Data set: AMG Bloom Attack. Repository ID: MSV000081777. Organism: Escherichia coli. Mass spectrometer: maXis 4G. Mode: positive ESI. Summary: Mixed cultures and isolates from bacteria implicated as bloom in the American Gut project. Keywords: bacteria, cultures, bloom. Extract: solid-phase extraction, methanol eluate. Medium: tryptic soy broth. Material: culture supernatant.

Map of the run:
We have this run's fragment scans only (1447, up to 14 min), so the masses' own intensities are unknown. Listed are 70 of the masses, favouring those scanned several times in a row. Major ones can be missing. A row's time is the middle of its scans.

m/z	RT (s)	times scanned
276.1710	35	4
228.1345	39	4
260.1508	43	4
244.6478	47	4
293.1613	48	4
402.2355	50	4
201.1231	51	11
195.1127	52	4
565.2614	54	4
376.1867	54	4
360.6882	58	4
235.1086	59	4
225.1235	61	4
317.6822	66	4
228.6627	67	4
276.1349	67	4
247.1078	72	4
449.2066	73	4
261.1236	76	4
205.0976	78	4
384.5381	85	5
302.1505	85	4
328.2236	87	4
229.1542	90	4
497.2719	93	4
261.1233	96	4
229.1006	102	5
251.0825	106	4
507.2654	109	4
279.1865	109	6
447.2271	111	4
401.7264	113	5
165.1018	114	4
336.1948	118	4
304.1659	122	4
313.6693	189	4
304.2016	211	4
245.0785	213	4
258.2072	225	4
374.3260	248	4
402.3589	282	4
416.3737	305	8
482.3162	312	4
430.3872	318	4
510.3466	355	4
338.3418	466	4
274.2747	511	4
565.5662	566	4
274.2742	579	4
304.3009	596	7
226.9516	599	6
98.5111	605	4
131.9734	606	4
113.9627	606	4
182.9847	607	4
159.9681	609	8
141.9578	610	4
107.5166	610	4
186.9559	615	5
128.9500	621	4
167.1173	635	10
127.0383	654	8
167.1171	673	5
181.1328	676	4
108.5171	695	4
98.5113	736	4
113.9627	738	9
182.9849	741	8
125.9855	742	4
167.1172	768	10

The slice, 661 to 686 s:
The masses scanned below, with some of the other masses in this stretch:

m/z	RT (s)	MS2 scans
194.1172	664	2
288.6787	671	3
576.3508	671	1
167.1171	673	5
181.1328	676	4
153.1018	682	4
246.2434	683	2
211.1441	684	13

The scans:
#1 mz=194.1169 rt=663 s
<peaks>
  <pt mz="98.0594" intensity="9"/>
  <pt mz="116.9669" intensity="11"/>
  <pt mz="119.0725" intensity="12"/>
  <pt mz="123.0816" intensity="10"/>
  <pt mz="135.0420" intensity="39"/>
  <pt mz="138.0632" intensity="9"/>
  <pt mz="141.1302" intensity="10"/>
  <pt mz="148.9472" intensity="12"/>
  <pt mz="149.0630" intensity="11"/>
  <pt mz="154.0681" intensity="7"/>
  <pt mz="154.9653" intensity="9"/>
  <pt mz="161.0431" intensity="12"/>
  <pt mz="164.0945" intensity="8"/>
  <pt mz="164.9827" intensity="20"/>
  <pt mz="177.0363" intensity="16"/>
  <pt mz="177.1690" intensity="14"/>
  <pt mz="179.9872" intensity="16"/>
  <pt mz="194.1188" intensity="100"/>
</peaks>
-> The ion is C11H16NO2+. This scan alone may not settle the call.

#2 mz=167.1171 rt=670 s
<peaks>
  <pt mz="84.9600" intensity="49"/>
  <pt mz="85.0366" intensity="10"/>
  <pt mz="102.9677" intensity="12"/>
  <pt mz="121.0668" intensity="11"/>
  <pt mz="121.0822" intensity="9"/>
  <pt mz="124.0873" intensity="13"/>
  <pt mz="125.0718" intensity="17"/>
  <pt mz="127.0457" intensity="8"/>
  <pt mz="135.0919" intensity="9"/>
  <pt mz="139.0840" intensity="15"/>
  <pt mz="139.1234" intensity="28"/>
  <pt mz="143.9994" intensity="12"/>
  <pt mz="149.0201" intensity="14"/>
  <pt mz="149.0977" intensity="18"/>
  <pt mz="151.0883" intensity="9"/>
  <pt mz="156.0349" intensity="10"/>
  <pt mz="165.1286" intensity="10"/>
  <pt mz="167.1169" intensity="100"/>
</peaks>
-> Tentative composition C9H15N2O+. This scan alone may not settle the call.

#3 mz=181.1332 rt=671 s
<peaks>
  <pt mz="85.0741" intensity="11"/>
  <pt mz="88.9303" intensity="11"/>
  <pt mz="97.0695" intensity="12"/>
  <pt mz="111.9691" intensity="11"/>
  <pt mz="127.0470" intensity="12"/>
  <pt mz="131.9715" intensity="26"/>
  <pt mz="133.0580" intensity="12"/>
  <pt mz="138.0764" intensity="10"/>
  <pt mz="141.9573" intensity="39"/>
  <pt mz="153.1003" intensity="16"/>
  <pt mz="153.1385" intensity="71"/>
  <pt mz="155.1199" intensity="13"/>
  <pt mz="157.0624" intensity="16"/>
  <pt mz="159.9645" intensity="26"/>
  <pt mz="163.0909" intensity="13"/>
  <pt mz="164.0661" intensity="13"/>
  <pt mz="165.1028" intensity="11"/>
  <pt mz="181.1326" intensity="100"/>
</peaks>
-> Tentative composition C10H17N2O+.

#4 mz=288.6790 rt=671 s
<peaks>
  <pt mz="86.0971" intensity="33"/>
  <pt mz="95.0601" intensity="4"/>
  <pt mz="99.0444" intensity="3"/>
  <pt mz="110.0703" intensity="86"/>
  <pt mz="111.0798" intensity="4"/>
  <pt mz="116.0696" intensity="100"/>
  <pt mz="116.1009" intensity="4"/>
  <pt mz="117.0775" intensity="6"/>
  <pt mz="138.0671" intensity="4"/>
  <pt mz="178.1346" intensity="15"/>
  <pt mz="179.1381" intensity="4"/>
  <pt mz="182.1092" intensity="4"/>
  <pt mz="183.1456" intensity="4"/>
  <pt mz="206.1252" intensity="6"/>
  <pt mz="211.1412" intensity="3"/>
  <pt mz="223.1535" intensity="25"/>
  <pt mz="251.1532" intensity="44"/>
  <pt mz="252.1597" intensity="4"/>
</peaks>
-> By mass alone: 86.0971 C5H12N+.

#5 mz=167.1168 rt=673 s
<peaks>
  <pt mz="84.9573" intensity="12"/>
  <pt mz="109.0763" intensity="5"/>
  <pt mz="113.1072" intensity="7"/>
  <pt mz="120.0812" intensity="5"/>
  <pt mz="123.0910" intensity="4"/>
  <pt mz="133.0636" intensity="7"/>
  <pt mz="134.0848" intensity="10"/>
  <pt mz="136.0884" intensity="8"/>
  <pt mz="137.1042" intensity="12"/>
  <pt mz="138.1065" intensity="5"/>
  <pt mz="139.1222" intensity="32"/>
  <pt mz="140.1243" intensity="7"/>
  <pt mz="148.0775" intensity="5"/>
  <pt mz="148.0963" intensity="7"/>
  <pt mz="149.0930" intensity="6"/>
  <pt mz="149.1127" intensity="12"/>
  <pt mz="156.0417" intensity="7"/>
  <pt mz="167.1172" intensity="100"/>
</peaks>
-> Tentative composition C9H15N2O+. This scan alone may not settle the call.

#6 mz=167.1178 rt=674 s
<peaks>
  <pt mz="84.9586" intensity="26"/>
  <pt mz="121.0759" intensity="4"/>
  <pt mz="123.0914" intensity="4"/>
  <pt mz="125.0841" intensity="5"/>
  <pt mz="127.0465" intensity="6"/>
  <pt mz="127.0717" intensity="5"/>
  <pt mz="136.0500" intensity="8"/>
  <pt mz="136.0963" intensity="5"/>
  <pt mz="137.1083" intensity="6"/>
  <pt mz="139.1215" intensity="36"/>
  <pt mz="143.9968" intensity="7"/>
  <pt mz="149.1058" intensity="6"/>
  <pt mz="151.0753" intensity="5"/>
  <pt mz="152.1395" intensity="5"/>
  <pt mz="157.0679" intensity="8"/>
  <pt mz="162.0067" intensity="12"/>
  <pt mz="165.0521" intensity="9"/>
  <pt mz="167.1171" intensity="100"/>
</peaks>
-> Likely formula C9H14N2O ([M+H]+, ion C9H15N2O+).

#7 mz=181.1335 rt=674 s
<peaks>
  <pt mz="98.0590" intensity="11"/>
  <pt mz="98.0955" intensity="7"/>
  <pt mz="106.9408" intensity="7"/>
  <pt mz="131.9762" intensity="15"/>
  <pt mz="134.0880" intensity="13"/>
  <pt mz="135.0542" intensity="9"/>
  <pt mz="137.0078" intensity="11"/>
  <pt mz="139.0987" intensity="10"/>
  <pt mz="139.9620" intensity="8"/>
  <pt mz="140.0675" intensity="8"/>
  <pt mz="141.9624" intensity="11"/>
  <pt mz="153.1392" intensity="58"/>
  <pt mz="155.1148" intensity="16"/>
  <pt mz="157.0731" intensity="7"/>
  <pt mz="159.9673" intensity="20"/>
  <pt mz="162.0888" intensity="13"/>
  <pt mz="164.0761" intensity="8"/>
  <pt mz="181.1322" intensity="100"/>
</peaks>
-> Tentative composition C10H17N2O+.

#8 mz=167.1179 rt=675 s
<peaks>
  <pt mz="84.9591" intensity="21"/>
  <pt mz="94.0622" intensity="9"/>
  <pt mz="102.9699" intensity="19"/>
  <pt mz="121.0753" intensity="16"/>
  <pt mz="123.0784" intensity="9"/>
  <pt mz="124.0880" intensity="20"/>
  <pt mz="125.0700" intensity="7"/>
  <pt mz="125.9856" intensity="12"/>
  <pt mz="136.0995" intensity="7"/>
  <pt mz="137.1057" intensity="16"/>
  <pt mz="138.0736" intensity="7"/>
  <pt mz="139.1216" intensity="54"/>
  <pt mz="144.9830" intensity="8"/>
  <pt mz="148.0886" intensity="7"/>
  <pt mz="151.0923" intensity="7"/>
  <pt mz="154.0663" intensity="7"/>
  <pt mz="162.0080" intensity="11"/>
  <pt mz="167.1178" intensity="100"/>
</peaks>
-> Tentative composition C9H15N2O+.

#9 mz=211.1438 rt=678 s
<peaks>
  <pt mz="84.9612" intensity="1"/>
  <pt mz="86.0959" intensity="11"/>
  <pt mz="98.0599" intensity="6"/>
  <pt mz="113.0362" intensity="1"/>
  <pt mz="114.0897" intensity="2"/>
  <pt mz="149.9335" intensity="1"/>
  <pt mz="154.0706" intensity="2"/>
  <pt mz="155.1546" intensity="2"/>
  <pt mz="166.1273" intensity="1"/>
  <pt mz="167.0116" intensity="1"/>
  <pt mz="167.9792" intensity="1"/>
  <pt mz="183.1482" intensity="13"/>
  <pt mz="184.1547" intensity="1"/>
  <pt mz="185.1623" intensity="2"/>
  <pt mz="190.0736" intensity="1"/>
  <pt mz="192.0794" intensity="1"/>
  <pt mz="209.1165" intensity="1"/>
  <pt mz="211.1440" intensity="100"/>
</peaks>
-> Tentatively Cyclo(proline-leucine), CC(C)CC1NC(=O)C2CCCN2C1=O or a related isomer (C11H18N2O2, [M+H]+). Estimated probability 0.57.
Fragment ions: 86.0959: C5H12N+; 98.0599: C5H8NO+; 114.0897: C6H12NO+ (C5H7NO lost); 155.1546: C9H19N2+ (C2O2 lost); 183.1482: C10H19N2O+ (CO lost); 211.1440: C11H19N2O2+ precursor

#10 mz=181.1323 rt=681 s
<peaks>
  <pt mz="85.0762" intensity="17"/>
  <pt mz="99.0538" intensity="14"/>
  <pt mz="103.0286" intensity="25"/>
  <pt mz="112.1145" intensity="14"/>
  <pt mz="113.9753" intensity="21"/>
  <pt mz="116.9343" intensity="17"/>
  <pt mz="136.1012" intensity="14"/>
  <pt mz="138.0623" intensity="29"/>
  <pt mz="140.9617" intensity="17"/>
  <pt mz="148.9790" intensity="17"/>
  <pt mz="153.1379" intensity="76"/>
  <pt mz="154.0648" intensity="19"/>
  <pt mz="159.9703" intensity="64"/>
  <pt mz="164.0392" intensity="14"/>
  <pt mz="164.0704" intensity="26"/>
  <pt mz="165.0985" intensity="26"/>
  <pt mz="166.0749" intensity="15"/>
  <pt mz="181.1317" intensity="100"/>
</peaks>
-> Tentative composition C10H17N2O+. This scan alone may not settle the call. Much of the strong signal is not assigned to this ion.

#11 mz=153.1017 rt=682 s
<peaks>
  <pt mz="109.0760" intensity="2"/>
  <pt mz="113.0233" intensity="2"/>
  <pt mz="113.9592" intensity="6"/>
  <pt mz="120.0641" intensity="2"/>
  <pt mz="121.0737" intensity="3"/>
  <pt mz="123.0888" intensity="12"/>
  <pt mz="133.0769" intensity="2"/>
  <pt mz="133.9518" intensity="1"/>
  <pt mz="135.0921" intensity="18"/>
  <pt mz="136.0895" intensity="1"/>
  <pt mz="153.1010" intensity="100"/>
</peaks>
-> The ion is C8H13N2O+. This scan alone may not settle the call.

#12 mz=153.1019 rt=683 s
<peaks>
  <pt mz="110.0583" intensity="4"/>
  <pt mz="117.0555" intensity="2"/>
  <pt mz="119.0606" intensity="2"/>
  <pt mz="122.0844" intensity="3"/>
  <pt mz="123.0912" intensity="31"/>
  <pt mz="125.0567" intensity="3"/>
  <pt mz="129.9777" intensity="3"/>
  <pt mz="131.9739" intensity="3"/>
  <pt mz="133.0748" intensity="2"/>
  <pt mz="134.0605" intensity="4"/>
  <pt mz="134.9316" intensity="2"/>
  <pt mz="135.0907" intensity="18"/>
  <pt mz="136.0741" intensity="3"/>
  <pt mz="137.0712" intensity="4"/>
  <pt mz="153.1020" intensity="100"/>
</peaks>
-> The ion is C8H13N2O+. This scan alone may not settle the call. Estimated probability 0.97.
Fragment ions: 110.0583: C6H8NO+ (C2H5N lost); 119.0606: C7H7N2+; 123.0912: C7H11N2+ (CH2O lost); 135.0907: C8H11N2+ (H2O lost); 136.0741: C8H10NO+ (NH3 lost); 137.0712: C7H9N2O+ (CH4 lost); 153.1020: C8H13N2O+ precursor

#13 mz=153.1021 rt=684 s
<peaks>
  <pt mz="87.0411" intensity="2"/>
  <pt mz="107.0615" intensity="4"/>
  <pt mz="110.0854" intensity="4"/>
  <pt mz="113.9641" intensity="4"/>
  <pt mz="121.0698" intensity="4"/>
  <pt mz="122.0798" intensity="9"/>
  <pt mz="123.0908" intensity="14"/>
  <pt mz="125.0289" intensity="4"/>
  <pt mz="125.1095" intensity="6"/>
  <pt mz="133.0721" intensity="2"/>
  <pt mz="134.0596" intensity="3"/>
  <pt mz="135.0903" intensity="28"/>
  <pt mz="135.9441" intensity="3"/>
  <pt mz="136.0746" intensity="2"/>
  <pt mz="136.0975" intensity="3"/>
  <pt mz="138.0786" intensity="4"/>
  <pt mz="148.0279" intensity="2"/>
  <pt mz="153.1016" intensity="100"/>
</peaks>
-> Likely formula C8H12N2O ([M+H]+, ion C8H13N2O+). This scan alone may not settle the call. Estimated probability 0.83.
Fragment ions: 107.0615: C6H7N2+ (C2H6O lost); 123.0908: C7H11N2+ (CH2O lost); 135.0903: C8H11N2+ (H2O lost); 136.0746: C8H10NO+ (NH3 lost); 153.1016: C8H13N2O+ precursor
Chance of each structure for C8H12N2O [M+H]+: CCc1cncc(CCO)n1 (in silico) 6%; Cc1cnc(CCO)c(C)n1 (in silico) 4%; CCc1cnc(CCO)cn1 (in silico) 4%; other 86%

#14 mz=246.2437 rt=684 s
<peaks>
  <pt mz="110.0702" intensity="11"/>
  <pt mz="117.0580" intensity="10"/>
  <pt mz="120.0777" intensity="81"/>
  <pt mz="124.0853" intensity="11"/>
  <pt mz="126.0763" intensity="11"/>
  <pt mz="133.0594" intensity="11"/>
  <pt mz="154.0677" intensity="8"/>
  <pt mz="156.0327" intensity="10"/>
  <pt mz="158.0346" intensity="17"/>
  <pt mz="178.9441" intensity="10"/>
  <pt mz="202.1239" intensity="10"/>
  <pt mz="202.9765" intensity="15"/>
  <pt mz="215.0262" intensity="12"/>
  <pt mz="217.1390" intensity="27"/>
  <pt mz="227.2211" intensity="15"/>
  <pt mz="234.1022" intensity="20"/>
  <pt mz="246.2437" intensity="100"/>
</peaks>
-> Tentative composition C14H32NO2+. This scan alone may not settle the call.

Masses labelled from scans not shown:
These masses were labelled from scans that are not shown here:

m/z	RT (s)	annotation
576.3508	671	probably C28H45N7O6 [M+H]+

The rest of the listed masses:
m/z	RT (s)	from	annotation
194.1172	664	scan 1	probably C11H16NO2+
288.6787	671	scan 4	unknown
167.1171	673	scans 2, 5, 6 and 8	probably C9H14N2O [M+H]+
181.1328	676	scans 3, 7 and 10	tentatively C10H17N2O+
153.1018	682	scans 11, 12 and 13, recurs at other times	probably C8H12N2O [M+H]+ (perhaps background, or a peak's tail)
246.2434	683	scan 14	tentatively C14H32NO2+
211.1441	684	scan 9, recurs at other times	tentatively Cyclo(proline-leucine) or an isomer, C11H18N2O2 [M+H]+ (perhaps background, or a peak's tail)